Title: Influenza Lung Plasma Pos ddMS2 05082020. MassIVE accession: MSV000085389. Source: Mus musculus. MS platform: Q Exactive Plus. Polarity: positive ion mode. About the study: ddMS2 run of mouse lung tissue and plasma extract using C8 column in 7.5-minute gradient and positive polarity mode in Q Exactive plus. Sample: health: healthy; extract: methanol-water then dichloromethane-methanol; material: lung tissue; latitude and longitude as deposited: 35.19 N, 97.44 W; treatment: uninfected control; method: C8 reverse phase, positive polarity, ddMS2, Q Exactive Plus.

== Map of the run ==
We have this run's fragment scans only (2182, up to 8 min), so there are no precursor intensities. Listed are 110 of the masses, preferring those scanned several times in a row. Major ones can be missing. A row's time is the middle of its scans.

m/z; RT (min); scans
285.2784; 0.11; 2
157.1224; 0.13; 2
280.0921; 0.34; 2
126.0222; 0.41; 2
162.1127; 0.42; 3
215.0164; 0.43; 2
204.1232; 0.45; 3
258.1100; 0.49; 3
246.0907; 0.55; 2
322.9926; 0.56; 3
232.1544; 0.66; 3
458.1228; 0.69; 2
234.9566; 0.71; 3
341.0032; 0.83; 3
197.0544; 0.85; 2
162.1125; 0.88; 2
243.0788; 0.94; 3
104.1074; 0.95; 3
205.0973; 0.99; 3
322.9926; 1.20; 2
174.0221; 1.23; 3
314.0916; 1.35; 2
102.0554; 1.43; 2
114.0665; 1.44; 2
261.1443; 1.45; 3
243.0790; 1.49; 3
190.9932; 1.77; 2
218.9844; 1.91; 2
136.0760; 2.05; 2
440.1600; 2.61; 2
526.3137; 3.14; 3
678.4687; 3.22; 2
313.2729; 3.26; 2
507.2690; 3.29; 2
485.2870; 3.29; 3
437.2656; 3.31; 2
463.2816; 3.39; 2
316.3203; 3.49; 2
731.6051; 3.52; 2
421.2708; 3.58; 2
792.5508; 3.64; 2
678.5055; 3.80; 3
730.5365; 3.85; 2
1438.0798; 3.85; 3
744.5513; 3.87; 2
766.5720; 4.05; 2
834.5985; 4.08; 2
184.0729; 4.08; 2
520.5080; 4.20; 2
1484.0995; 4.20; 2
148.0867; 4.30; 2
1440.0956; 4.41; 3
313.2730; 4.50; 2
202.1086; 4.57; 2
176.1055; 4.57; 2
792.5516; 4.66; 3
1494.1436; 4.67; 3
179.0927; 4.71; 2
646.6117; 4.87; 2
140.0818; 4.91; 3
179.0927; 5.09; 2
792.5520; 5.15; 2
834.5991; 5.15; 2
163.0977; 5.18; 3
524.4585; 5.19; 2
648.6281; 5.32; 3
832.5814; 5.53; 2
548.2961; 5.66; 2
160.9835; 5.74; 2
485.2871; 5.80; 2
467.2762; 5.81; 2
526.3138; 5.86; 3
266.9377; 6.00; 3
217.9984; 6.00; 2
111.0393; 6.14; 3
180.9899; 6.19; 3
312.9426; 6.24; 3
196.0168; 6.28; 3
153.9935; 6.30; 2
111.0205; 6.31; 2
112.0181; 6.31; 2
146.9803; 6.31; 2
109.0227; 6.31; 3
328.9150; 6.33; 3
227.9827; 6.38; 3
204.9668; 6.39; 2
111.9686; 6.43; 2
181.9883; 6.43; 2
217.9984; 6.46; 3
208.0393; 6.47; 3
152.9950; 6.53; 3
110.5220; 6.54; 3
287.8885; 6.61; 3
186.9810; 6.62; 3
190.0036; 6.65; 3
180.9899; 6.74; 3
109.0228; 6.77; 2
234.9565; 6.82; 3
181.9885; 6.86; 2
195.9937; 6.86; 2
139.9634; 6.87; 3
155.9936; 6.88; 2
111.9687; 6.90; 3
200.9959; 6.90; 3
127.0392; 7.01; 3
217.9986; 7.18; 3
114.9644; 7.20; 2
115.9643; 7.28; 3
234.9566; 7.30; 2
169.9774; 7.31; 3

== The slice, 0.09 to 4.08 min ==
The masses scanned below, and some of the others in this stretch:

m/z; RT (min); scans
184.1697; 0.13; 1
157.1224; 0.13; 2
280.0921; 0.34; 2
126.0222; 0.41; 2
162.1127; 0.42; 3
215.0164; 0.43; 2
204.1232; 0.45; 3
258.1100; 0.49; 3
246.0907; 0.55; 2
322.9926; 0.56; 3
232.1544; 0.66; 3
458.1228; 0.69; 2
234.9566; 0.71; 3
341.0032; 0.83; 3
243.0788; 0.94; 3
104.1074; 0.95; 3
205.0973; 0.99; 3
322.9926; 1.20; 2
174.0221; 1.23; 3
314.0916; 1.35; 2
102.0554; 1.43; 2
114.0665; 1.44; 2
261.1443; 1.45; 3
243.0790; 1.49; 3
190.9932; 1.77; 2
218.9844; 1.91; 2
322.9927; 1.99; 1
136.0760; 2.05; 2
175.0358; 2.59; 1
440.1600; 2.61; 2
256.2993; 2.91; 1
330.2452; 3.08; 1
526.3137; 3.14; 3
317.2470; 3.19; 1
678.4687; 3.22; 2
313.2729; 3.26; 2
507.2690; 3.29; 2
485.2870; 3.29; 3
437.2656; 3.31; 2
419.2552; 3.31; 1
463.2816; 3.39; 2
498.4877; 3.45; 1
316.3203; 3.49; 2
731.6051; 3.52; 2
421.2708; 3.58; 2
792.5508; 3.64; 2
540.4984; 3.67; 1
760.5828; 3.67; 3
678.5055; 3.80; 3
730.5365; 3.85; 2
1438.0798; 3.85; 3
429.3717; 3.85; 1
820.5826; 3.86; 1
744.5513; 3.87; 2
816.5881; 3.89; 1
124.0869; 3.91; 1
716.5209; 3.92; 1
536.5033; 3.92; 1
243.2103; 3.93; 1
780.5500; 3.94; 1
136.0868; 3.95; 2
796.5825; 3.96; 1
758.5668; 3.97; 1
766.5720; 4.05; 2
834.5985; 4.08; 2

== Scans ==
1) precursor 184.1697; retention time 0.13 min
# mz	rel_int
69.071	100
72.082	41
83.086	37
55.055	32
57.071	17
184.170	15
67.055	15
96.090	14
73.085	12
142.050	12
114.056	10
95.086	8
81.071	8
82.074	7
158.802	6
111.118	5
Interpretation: Fragment formulas: 83.086 C6H11+, 72.082 C4H10N+, 69.071 C5H9+, 67.055 C5H7+, 57.071 C4H9+, 55.055 C4H7+. Ion formula C11H22NO+; adduct and structure open.

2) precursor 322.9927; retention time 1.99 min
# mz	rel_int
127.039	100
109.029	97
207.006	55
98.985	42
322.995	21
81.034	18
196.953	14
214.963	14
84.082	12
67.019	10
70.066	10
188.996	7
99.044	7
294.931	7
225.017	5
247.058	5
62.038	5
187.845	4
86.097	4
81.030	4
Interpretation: Small ions: 84.082 C5H10N+, 81.034 C5H5O+, 70.066 C4H8N+, 67.019 C4H3O+. Formula: undetermined. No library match.

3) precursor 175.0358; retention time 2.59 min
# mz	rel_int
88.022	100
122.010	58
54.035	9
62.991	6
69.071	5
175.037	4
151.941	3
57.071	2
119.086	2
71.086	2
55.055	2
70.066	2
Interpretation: Assigned ions: 122.010 C3H8NS2+, 88.022 C3H6NS+, 69.071 C5H9+, 54.035 C3H4N+. Ion formula C6H11N2S2+; adduct and structure open.

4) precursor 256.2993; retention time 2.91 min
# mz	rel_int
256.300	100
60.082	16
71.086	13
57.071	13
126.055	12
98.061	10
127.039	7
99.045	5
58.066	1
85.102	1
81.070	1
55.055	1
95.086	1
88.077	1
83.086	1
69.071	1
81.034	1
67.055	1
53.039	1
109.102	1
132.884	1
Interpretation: Assigned product ions: 85.102 C6H13+, 71.086 C5H11+, 57.071 C4H9+, 55.055 C4H7+. Ion formula C17H38N+; adduct and structure open.

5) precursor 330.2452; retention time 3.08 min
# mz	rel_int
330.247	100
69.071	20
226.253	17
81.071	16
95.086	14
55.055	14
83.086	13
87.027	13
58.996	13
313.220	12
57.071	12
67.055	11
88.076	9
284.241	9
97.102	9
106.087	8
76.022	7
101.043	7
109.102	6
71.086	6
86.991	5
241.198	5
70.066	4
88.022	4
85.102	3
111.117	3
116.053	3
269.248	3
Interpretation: Fragments: 226.253 C15H32N+, 95.086 C7H11+, 81.071 C6H9+, 69.071 C5H9+. Ion C18H36NO2S+, likely [M+H]+ of C18H35NO2S; structure open. Class: Carboxylic acids and derivatives.
Chance of each structure for C18H35NO2S [M+H]+: CCCCCCCCCCCCCCC1NC(C(=O)O)CS1 (in silico) 0.21; other 0.79

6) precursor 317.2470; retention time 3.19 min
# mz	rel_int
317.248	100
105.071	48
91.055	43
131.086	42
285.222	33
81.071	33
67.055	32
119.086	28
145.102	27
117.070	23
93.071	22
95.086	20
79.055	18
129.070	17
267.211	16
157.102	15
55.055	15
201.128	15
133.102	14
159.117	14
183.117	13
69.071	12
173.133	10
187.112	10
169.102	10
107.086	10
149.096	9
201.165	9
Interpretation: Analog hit: FA 20:4;O | [M+H-H2O]+ | delta +14.0157 | +CH2. Ion formula C21H33O2+. Likely change: one more CH2 (methylated form or homolog). The scaffold is a hypothesis.

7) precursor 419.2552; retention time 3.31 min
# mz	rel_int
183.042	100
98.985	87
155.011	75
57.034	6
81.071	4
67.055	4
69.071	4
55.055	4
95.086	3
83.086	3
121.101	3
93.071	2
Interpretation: Best ion formula, uncertain: C21H40O6P+. Another ion of the same compound would help confirm this.

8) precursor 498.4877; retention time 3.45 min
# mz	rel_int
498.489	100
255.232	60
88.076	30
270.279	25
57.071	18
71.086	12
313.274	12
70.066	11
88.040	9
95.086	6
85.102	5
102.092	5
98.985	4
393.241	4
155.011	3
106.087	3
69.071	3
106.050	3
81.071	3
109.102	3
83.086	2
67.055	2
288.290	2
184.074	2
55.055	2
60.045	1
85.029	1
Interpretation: Formula only (level 4): ion C31H64NO3+; adduct uncertain.

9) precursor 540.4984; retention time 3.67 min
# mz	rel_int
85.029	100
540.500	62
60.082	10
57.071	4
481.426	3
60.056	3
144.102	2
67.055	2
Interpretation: Fragments: 85.029 C4H5O2+, 60.082 C3H10N+. [M+H]+ of CAR 26:0, C33H65NO4 (rule-based lipid annotation). The spectrum gives chain length, not branching or attachment site.

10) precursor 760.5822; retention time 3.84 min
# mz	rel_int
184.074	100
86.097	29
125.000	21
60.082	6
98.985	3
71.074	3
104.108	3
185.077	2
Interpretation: Fragments are those of a phosphatidylcholine. Mass fits PC 34:1, C42H82NO8P, as [M+H]+.

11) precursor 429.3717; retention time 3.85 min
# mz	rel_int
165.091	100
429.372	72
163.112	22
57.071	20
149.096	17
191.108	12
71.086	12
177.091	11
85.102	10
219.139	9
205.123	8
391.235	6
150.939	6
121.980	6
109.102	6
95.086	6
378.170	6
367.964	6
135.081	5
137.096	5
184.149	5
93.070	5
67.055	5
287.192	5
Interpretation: Ion formula C29H49O2+; adduct and structure open. Class: Prenol lipids.
Chance of each structure for C29H48O2 [M+H]+: Cc1c(C)c2c(c(C)c1O)CCC(C)(C=CCC(C)CCCC(C)CCCC(C)C)O2 0.26; other 0.74

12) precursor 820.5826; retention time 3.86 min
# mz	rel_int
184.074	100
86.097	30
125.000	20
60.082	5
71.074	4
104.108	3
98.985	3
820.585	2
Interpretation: Assigned product ions: 184.074 C5H15NO4P+, 125.000 C2H6O4P+, 86.097 C5H12N+, 60.082 C3H10N+. Ion formula C47H83NO8P+; adduct and structure open. Class: Glycerophospholipids.

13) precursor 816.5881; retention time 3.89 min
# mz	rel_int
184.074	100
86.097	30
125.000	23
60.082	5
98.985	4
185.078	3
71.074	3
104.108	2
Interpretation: Assigned product ions: 184.074 C5H15NO4P+, 125.000 C2H6O4P+, 86.097 C5H12N+. Level 3: PC O-40:8 | C48H82NO7P | [M+H]+. Sum composition; the individual chains are not resolved.

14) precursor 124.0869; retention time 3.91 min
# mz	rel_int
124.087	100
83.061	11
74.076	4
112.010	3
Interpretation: Ion formula C6H10N3+; adduct and structure open.

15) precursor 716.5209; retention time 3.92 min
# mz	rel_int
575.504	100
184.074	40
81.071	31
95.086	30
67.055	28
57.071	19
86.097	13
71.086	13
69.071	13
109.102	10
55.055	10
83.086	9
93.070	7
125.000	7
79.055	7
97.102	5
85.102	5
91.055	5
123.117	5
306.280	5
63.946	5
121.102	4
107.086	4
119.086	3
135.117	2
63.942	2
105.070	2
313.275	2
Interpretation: Assigned ions: 575.504 C37H67O4+, 184.074 C5H15NO4P+, 95.086 C7H11+, 81.071 C6H9+, 67.055 C5H7+, 57.071 C4H9+. Ion formula C39H75NO8P+; adduct and structure open.

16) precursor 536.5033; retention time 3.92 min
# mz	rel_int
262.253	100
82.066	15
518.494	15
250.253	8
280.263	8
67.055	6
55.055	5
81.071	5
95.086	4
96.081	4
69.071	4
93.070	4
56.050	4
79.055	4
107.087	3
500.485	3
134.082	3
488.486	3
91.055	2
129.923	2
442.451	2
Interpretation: Ion C34H66NO3+, likely [M+H]+ of C34H65NO3; structure open. Class: Sphingolipids.

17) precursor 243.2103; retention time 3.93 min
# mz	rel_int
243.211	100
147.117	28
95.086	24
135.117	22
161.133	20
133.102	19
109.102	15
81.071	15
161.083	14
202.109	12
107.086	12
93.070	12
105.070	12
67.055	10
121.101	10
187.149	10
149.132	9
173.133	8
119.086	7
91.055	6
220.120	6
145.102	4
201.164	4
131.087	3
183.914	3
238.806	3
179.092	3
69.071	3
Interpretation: Ion formula C18H27+; adduct and structure open.

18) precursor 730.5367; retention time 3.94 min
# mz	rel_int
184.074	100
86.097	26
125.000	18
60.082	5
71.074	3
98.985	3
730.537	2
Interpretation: Assigned product ions: 184.074 C5H15NO4P+, 86.097 C5H12N+. PC 32:2, C40H76NO8P, [M+H]+; phosphatidylcholine by its class-specific fragments.

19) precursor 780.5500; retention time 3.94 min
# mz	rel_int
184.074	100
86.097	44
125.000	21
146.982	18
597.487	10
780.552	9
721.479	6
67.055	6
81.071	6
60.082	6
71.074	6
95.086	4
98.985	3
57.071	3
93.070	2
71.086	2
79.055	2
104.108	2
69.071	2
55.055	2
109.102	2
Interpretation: Ion formula C42H80NNaO8P+; adduct and structure open. Class: Glycerophospholipids. Another ion of the same compound would help confirm this.

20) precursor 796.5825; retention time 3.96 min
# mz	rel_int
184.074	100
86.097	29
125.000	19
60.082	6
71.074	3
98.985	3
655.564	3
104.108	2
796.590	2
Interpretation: Ion formula C45H83NO8P+; adduct and structure open. Class: Glycerophospholipids.

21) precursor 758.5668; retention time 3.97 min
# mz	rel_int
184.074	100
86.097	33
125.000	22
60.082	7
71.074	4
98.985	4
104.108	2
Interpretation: Peaks explained: 184.074 C5H15NO4P+, 125.000 C2H6O4P+, 86.097 C5H12N+, 60.082 C3H10N+. Level 3: PC 34:2 | C42H80NO8P | [M+H]+.

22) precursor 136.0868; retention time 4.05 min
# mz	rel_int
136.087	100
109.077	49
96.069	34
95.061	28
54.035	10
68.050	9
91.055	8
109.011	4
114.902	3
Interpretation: Ion formula C7H10N3+; adduct and structure open.

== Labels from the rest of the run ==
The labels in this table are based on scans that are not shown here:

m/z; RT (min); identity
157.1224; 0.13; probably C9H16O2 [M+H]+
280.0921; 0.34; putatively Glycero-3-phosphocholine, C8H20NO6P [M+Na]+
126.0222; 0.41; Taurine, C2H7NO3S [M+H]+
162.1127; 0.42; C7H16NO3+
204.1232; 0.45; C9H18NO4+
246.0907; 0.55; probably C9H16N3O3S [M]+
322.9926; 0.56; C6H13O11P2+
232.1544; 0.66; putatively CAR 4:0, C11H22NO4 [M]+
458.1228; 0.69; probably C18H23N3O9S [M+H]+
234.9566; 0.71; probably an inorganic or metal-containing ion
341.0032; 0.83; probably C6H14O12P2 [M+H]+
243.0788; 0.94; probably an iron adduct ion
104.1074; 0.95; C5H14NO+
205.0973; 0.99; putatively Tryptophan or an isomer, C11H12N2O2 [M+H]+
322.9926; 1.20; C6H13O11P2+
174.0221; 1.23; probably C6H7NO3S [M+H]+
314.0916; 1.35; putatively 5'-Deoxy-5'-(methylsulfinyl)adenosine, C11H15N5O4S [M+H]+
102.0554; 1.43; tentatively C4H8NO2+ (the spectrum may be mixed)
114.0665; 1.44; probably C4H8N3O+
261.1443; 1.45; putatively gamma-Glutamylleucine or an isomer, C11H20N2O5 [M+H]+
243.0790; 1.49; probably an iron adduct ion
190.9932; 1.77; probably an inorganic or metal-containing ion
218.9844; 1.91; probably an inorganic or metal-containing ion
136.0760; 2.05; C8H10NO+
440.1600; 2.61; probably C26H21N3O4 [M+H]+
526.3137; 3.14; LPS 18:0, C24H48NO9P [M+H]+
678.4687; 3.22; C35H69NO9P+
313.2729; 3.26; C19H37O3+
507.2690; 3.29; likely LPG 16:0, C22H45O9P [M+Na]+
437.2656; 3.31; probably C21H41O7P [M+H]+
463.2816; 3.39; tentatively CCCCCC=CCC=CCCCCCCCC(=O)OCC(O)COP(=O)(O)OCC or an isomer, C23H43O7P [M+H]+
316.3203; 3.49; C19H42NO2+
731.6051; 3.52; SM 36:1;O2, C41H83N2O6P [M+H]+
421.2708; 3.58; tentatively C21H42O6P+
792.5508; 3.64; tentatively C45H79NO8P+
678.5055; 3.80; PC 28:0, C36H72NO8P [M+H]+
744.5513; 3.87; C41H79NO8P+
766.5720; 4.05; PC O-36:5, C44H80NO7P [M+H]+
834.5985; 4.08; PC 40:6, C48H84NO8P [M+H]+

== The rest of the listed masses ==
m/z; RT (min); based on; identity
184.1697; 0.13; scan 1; C11H22NO+
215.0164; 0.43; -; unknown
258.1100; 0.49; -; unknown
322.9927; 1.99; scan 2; unknown
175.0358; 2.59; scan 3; C6H11N2S2+
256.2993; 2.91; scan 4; C17H38N+
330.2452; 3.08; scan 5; probably C18H35NO2S [M+H]+
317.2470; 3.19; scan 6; C21H33O2+
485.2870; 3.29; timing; probably [M+H]+ of the molecule that gives 507.2690 (likely LPG 16:0)
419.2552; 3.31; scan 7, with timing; probably [M+H-H2O]+ of the molecule that gives 437.2656 (C21H41O7P)
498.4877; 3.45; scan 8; C31H64NO3+
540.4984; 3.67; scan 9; CAR 26:0, C33H65NO4 [M+H]+
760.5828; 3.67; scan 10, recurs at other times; PC 34:1, C42H82NO8P [M+H]+ (perhaps background, or a peak's tail)
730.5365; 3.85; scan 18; PC 32:2, C40H76NO8P [M+H]+
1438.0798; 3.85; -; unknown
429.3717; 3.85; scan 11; C29H49O2+
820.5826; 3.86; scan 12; C47H83NO8P+
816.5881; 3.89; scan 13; PC O-40:8, C48H82NO7P [M+H]+
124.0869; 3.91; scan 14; C6H10N3+
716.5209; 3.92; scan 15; C39H75NO8P+
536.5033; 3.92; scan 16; probably C34H65NO3 [M+H]+
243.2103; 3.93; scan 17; C18H27+
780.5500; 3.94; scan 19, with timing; probably [M+Na]+ of the molecule that gives 758.5668 (PC 34:2)
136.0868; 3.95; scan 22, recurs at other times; C7H10N3+ (perhaps background, or a peak's tail)
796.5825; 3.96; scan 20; C45H83NO8P+
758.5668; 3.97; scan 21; PC 34:2, C42H80NO8P [M+H]+

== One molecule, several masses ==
- At 3.29 min, 2 masses probably come from one molecule, likely LPG 16:0 (C22H45O9P): 507.2690 [M+Na]+ and 485.2870 [M+H]+.
- At 3.31 min, 2 masses probably come from one molecule, C21H41O7P: 437.2656 [M+H]+ and 419.2552 [M+H-H2O]+.
- At 3.97 min, 2 masses probably come from one molecule, PC 34:2 (C42H80NO8P): 758.5668 [M+H]+ and 780.5500 [M+Na]+.